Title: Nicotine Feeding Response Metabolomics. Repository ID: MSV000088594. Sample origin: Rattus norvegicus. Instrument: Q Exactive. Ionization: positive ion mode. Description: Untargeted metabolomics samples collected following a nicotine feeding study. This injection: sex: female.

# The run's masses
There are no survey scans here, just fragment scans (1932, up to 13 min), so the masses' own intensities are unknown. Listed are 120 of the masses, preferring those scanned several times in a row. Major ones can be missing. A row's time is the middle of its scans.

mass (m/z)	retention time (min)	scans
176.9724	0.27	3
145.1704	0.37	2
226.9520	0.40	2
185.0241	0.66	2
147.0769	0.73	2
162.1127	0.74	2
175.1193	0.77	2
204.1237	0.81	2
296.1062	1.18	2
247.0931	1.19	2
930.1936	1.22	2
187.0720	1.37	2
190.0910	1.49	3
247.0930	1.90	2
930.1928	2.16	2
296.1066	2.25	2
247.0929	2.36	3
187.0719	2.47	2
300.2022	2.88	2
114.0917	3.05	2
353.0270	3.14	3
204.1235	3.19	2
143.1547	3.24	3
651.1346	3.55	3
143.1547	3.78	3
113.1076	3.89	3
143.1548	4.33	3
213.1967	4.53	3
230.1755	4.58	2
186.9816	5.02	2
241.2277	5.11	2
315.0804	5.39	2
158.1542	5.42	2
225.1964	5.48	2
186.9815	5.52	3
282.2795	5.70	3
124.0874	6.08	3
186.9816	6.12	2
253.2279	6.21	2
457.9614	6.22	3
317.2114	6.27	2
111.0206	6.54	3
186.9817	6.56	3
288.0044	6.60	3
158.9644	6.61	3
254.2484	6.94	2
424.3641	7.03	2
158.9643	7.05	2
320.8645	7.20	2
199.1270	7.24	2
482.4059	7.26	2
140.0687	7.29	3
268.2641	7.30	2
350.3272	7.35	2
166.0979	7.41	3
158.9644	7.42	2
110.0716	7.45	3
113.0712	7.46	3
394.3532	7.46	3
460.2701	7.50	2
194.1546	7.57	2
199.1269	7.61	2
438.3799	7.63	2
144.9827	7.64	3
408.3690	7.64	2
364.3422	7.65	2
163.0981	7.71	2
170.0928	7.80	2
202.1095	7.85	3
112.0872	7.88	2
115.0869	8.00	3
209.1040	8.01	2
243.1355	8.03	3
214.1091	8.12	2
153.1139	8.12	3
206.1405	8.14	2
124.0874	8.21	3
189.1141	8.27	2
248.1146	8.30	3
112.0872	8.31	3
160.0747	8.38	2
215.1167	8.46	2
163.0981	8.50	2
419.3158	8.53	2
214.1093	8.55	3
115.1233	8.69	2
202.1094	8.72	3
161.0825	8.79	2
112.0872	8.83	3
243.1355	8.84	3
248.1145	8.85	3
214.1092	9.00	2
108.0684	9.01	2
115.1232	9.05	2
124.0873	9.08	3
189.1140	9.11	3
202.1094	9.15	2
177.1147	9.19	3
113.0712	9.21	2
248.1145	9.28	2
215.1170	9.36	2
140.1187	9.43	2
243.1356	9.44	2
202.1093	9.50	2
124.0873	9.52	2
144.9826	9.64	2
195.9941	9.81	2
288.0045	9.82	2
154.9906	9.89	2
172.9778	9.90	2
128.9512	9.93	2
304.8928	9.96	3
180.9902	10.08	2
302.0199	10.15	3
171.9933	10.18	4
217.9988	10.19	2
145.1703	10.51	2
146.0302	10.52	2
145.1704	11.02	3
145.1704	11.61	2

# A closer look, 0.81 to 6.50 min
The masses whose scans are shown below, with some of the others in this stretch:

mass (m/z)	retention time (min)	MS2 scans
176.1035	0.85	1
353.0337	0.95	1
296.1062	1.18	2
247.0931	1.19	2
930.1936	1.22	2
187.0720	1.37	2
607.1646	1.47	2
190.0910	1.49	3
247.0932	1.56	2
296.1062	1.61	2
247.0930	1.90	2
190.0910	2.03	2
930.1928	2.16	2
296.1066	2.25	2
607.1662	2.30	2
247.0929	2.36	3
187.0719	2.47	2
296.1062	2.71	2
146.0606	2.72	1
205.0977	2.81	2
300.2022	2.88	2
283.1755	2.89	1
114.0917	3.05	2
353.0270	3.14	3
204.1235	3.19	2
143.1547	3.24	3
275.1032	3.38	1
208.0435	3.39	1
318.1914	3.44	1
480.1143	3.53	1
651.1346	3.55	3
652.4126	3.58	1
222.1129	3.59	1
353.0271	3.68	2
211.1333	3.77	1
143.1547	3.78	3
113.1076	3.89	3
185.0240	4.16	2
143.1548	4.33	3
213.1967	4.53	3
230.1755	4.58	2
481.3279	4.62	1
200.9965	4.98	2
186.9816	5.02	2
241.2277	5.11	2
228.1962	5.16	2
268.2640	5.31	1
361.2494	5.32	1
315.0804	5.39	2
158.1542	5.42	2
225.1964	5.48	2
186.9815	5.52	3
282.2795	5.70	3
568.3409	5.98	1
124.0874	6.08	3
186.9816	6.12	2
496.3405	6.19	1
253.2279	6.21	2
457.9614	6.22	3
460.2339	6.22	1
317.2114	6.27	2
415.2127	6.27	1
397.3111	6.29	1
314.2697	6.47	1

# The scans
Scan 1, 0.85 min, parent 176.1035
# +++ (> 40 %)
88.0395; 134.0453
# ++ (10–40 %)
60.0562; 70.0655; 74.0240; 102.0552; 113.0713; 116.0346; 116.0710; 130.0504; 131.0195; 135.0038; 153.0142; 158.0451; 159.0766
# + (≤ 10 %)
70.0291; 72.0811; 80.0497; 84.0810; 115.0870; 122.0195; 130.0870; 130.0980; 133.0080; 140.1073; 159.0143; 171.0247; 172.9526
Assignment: The ion is C6H14N3O3+.
Annotated peaks: 159.0766 C6H11N2O3+ loss of NH3; 130.0980 C5H12N3O+ loss of CH2O2; 130.0504 C5H8NO3+ loss of CH6N2; 116.0710 C5H10NO2+ loss of CH4N2O; 116.0346 C4H6NO3+ loss of C2H8N2; 115.0870 C5H11N2O+ loss of CH3NO2; 113.0713 C5H9N2O+ loss of CH5NO2; 102.0552 C4H8NO2+ loss of C2H6N2O; 88.0395 C3H6NO2+ loss of C3H8N2O; 84.0810 C5H10N+ loss of CH4N2O3; 80.0497 C5H6N+; 74.0240 C2H4NO2+; 72.0811 C4H10N+; 70.0655 C4H8N+; 70.0291 C3H4NO+

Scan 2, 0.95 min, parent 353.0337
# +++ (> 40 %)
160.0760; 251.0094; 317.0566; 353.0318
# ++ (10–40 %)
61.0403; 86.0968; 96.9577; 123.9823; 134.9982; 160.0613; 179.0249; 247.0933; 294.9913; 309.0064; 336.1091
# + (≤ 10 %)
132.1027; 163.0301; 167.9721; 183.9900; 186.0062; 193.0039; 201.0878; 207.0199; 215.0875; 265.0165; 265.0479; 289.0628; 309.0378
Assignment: Precursor loses HCl to 317.0566. Fragments with one fitting formula: 132.1027 C6H14NO2+, 86.0968 C5H12N+. Formula: undetermined. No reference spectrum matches.

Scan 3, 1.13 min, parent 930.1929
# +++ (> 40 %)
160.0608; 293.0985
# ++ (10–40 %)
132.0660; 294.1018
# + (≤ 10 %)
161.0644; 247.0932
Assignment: Fragments with one fitting formula: 160.0608 C6H10NO4+, 132.0660 C5H10NO3+. Formula: undetermined. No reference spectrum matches.

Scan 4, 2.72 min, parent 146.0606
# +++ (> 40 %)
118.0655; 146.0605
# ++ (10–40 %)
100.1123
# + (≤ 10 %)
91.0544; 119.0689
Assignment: The ion is C9H8NO+. May be an in-source fragment.
Annotated peaks: 146.0605 precursor; 118.0655 C8H8N+ loss of CO

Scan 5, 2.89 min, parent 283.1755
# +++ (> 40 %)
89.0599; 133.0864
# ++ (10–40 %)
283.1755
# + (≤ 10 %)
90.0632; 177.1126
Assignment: [M+H]+, C12H26O7, O(CCOCCO)CCOCCOCCOCCO, Hexaethylene glycol [level 2] No standard was run, so an isomer is possible.
Annotated peaks: 283.1755 precursor; 177.1126 C8H17O4+ from *CCOCCOCCOCCO; 133.0864 C6H13O3+ from *CCOCCOCCO; 89.0599 C4H9O2+ from *CCOCCO

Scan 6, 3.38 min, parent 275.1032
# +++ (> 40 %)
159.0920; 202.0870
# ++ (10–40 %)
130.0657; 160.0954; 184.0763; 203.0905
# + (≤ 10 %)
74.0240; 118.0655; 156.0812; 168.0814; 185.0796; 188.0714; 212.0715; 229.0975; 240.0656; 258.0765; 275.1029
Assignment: C14H15N2O4+ fits the precursor's mass; [M+H]+ of C14H14N2O4. Structure not assigned.
Annotated peaks: 275.1029 precursor; 258.0765 C14H12NO4+ loss of NH3; 240.0656 C14H10NO3+ loss of H2O + NH3; 229.0975 C13H13N2O2+ loss of CH2O2; 202.0870 C12H12NO2+ loss of C2H3NO2; 188.0714 C11H10NO2+ loss of C3H5NO2; 184.0763 C12H10NO+ loss of C2H5NO3; 168.0814 C12H10N+; 159.0920 C10H11N2+; 156.0812 C11H10N+; 130.0657 C9H8N+; 118.0655 C8H8N+; 74.0240 C2H4NO2+

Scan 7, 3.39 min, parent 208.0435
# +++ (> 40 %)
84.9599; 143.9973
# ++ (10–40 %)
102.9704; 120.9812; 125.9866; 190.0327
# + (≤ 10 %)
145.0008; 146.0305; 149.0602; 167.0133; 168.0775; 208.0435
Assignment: Likely inorganic or metal-containing ion.

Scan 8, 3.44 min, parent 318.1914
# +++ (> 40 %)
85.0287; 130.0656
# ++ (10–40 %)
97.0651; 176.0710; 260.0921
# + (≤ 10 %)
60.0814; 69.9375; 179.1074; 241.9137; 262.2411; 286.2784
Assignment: Fragments are those of a acylcarnitine. Mass fits CAR 8:1;O2, C15H27NO6, as [M+H]+. Only the carbons, unsaturation and extra oxygens of the chain are known.
Annotated peaks: 130.0656 C9H8N+; 97.0651 C6H9O+; 85.0287 C4H5O2+; 60.0814 C3H10N+

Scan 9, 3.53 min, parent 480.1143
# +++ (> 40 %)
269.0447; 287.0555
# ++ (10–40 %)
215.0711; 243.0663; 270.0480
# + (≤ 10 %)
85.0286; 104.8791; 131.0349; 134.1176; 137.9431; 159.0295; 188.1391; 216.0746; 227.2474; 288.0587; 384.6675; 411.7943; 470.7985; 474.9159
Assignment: C21H22NO12+; most likely C21H18O12 as [M+NH4]+. No structure assigned.
Annotated peaks: 287.0555 C15H11O6+; 269.0447 C15H9O5+; 243.0663 C14H11O4+; 215.0711 C13H11O3+; 159.0295 C6H7O5+; 85.0286 C4H5O2+

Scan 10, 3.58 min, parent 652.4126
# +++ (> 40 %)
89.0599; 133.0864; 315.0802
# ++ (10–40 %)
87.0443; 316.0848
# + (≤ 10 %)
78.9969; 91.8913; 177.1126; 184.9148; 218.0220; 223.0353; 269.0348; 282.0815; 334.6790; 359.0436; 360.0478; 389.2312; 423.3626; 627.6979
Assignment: The ion is C28H62NO15+.
Annotated peaks: 177.1126 C8H17O4+; 133.0864 C6H13O3+; 89.0599 C4H9O2+; 87.0443 C4H7O2+

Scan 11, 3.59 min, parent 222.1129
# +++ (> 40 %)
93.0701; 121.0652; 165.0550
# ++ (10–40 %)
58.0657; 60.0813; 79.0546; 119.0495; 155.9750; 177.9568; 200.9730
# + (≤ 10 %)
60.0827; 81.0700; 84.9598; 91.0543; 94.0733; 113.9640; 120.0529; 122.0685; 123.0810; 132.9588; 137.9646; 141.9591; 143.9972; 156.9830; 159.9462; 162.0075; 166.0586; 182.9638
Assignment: C12H16NO3+; most likely C12H15NO3 as [M+H]+. No structure assigned.
Annotated peaks: 165.0550 C9H9O3+ loss of C3H7N; 123.0810 C8H11O+ loss of C4H5NO2; 121.0652 C8H9O+; 119.0495 C8H7O+; 93.0701 C7H9+; 91.0543 C7H7+; 79.0546 C6H7+; 60.0813 C3H10N+; 58.0657 C3H8N+

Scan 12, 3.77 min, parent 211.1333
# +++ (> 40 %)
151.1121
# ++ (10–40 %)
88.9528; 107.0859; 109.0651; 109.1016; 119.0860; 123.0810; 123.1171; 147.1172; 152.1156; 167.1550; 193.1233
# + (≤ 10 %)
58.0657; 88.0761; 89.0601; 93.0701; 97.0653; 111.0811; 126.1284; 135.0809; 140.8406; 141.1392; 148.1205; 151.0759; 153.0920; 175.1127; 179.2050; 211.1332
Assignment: C12H19O3+; most likely C12H18O3 as [M+H]+. No structure assigned.
Annotated peaks: 211.1332 precursor; 193.1233 C12H17O2+ loss of H2O; 175.1127 C12H15O+ loss of 2 H2O; 153.0920 C9H13O2+ loss of C3H6O; 151.1121 C10H15O+ loss of C2H4O2; 151.0759 C9H11O2+ loss of C3H8O; 147.1172 C11H15+ loss of CH2O2 + H2O; 135.0809 C9H11O+ loss of C3H8O2; 123.1171 C9H15+ loss of C3H4O3; 123.0810 C8H11O+ loss of C4H8O2; 119.0860 C9H11+ loss of C3H8O3; 111.0811 C7H11O+; 109.1016 C8H13+; 109.0651 C7H9O+; 107.0859 C8H11+; 97.0653 C6H9O+; 93.0701 C7H9+

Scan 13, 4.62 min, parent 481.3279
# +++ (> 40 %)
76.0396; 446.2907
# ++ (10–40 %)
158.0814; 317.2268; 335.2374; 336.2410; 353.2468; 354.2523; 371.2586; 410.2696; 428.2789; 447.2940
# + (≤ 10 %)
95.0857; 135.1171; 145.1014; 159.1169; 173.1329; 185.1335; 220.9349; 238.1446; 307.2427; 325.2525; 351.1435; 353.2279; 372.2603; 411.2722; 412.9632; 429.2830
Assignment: Precursor loses H2O + NH3 to 446.2907. Fragments with one fitting formula: 173.1329 C13H17+, 159.1169 C12H15+, 158.0814 C7H12NO3+, 145.1014 C11H13+, 135.1171 C10H15+, 95.0857 C7H11+, 76.0396 C2H6NO2+. Tentative formulas, best first: C26H45N2O6+, score 0.48. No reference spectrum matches.

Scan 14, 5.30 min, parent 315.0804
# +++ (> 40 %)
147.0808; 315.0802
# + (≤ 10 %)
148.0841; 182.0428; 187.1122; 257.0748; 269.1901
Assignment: [M+Na]+ of C10H16N2O8; best candidate, uncertain: EDTA, O=C(O)CN(CCN(CC(=O)O)CC(=O)O)CC(=O)O. A better scan would help confirm this.
Ranked candidates for C10H16N2O8 [M+Na]+: EDTA, O=C(O)CN(CCN(CC(=O)O)CC(=O)O)CC(=O)O, p=62%; C=COON(CCN(CC(=O)O)CC(=O)O)OOC=C, p=3%; other, p=35%
Annotated peaks: 315.0802 precursor; 257.0748 C8H14N2NaO6+ loss of C2H2O2; 182.0428 C6H9NNaO4+; 147.0808 C10H11O+

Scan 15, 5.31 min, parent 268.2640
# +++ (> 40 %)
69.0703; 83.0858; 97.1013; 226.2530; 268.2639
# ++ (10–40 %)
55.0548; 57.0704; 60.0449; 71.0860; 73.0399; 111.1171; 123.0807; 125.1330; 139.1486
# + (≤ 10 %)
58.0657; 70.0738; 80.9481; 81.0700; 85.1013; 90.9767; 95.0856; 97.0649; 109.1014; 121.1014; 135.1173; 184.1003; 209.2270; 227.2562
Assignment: Ion formula probably C17H34NO+.
Annotated peaks: 268.2639 precursor; 226.2530 C15H32N+ loss of C2H2O; 209.2270 C15H29+ loss of C2H5NO; 139.1486 C10H19+; 135.1173 C10H15+; 125.1330 C9H17+; 123.0807 C8H11O+; 121.1014 C9H13+; 111.1171 C8H15+; 109.1014 C8H13+; 97.1013 C7H13+; 97.0649 C6H9O+; 95.0856 C7H11+; 85.1013 C6H13+; 83.0858 C6H11+; 81.0700 C6H9+; 71.0860 C5H11+; 69.0703 C5H9+; 60.0449 C2H6NO+; 58.0657 C3H8N+; 57.0704 C4H9+; 55.0548 C4H7+

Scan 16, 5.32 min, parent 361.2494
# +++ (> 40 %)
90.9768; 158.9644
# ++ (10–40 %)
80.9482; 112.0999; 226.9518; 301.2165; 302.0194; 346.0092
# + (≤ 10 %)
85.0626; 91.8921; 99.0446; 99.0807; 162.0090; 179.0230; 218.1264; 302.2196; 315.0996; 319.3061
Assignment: Fragments with one fitting formula: 99.0807 C6H11O+, 99.0446 C5H7O2+. Formula: undetermined. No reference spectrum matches.

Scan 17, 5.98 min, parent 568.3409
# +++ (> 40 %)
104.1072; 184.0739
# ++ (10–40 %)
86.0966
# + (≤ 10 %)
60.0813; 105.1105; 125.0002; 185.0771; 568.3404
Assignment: lysophosphatidylcholine; LPC 22:6; C30H50NO7P; [M+H]+. The chain is known only by its carbons and double bonds.
Annotated peaks: 568.3404 precursor; 184.0739 C5H15NO4P+; 125.0002 C2H6O4P+; 104.1072 C5H14NO+; 86.0966 C5H12N+; 60.0813 C3H10N+

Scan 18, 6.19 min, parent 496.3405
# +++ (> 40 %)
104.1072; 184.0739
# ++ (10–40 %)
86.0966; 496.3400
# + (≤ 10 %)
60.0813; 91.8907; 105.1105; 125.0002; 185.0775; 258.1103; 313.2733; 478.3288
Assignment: Level 3: LPC 16:0 | C24H50NO7P | [M+H]+. Branching and the place of the chain on the backbone are not determined.
Annotated peaks: 496.3400 precursor; 478.3288 C24H49NO6P+ loss of H2O; 184.0739 C5H15NO4P+; 125.0002 C2H6O4P+; 104.1072 C5H14NO+; 86.0966 C5H12N+; 60.0813 C3H10N+

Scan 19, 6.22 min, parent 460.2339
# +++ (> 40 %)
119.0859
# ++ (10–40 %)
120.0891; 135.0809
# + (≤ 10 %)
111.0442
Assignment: Ion formula probably C25H34NO7+.
Annotated peaks: 135.0809 C9H11O+; 119.0859 C9H11+

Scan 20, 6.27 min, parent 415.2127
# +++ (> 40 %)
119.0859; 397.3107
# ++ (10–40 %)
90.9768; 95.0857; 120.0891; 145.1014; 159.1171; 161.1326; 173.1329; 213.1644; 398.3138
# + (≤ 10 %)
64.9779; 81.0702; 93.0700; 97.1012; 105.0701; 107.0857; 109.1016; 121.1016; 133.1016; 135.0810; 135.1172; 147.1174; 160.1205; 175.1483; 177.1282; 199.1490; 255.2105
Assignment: Ion formula probably C24H31O6+.
Annotated peaks: 255.2105 C19H27+; 213.1644 C16H21+; 199.1490 C15H19+; 177.1282 C12H17O+; 175.1483 C13H19+; 173.1329 C13H17+; 161.1326 C12H17+; 159.1171 C12H15+; 147.1174 C11H15+; 145.1014 C11H13+; 135.1172 C10H15+; 135.0810 C9H11O+; 133.1016 C10H13+; 121.1016 C9H13+; 119.0859 C9H11+; 109.1016 C8H13+; 107.0857 C8H11+; 105.0701 C8H9+; 97.1012 C7H13+; 95.0857 C7H11+; 93.0700 C7H9+; 81.0702 C6H9+

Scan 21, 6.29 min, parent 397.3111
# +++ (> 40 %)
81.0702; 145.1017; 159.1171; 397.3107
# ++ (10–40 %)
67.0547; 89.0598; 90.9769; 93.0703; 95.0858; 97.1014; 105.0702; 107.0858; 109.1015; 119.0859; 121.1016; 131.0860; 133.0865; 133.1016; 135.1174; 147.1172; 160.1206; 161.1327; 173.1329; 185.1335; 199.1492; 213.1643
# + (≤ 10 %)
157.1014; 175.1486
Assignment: The ion is C27H41O2+.
Annotated peaks: 397.3107 precursor; 213.1643 C16H21+; 199.1492 C15H19+; 185.1335 C14H17+; 175.1486 C13H19+; 173.1329 C13H17+; 161.1327 C12H17+; 159.1171 C12H15+; 157.1014 C12H13+; 147.1172 C11H15+; 145.1017 C11H13+; 135.1174 C10H15+; 133.1016 C10H13+; 131.0860 C10H11+; 121.1016 C9H13+; 119.0859 C9H11+; 109.1015 C8H13+; 107.0858 C8H11+; 105.0702 C8H9+; 97.1014 C7H13+; 95.0858 C7H11+; 93.0703 C7H9+; 81.0702 C6H9+; 67.0547 C5H7+

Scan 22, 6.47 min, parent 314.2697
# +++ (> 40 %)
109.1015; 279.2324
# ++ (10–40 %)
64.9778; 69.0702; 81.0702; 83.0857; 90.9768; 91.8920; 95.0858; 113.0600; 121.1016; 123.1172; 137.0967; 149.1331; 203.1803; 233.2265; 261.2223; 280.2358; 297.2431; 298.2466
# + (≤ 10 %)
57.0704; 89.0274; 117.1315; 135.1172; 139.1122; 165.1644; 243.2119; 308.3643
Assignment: C18H36NO3+; most likely C18H32O3 as [M+NH4]+. No structure assigned.
Annotated peaks: 297.2431 C18H33O3+ loss of NH3; 279.2324 C18H31O2+ loss of H2O + NH3; 261.2223 C18H29O+ loss of 2 H2O + NH3; 243.2119 C18H27+; 233.2265 C17H29+; 203.1803 C15H23+; 165.1644 C12H21+; 149.1331 C11H17+; 139.1122 C9H15O+; 137.0967 C9H13O+; 135.1172 C10H15+; 123.1172 C9H15+; 121.1016 C9H13+; 113.0600 C6H9O2+; 109.1015 C8H13+; 95.0858 C7H11+; 83.0857 C6H11+; 81.0702 C6H9+; 69.0702 C5H9+; 57.0704 C4H9+

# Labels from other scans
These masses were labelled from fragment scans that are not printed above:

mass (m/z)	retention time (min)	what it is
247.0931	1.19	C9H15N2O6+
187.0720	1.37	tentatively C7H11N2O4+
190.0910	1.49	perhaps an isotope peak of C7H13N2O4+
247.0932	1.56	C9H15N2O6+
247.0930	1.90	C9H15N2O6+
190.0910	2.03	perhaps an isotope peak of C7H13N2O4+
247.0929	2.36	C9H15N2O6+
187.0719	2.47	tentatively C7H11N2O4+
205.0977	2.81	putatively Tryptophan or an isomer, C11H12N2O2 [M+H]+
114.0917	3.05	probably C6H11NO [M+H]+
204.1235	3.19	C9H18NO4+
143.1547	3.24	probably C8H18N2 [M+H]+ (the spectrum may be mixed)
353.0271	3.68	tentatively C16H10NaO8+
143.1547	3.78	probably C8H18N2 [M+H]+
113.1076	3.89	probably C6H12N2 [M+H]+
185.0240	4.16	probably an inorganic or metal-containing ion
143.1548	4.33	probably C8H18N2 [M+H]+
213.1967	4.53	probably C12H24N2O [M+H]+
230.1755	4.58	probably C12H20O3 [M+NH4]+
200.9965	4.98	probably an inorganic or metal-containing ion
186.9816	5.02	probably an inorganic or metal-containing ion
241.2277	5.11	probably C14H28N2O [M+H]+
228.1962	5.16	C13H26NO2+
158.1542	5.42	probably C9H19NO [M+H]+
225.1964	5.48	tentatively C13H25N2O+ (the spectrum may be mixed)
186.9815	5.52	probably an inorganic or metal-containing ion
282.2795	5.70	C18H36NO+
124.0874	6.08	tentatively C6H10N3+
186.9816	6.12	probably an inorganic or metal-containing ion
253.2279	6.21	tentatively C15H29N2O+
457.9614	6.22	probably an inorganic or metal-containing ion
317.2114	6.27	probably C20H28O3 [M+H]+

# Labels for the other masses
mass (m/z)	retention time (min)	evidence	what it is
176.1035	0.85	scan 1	C6H14N3O3+
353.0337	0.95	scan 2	unlabelled
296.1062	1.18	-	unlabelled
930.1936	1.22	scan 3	unlabelled
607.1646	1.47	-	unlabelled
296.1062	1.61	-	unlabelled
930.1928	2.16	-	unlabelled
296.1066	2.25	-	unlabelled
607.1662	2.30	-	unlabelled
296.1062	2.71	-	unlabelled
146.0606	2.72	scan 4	C9H8NO+
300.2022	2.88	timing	probably [M+NH4]+ of the molecule that gives 283.1755 (putatively Hexaethylene glycol), usually a lab contaminant
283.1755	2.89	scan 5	putatively Hexaethylene glycol, C12H26O7 [M+H]+, usually a lab contaminant
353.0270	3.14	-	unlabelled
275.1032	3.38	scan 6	probably C14H14N2O4 [M+H]+
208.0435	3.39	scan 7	probably an inorganic or metal-containing ion
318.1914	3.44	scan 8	CAR 8:1;O2, C15H27NO6 [M+H]+
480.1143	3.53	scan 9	probably C21H18O12 [M+NH4]+
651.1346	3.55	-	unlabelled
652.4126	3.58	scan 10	C28H62NO15+
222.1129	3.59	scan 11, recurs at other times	probably C12H15NO3 [M+H]+ (perhaps background, or a peak's tail)
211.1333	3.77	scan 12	probably C12H18O3 [M+H]+
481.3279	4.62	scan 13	unlabelled
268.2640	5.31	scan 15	tentatively C17H34NO+
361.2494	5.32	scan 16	unlabelled
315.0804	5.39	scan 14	tentatively EDTA, C10H16N2O8 [M+Na]+, usually a lab contaminant
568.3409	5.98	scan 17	LPC 22:6, C30H50NO7P [M+H]+
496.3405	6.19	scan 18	LPC 16:0, C24H50NO7P [M+H]+
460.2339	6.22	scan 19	tentatively C25H34NO7+
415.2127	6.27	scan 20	tentatively C24H31O6+
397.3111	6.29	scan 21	C27H41O2+
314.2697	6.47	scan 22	probably C18H32O3 [M+NH4]+

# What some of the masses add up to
- At 2.89 min, 2 masses probably come from one molecule, putatively Hexaethylene glycol (C12H26O7), usually a lab contaminant: 283.1755 [M+H]+ and 300.2022 [M+NH4]+.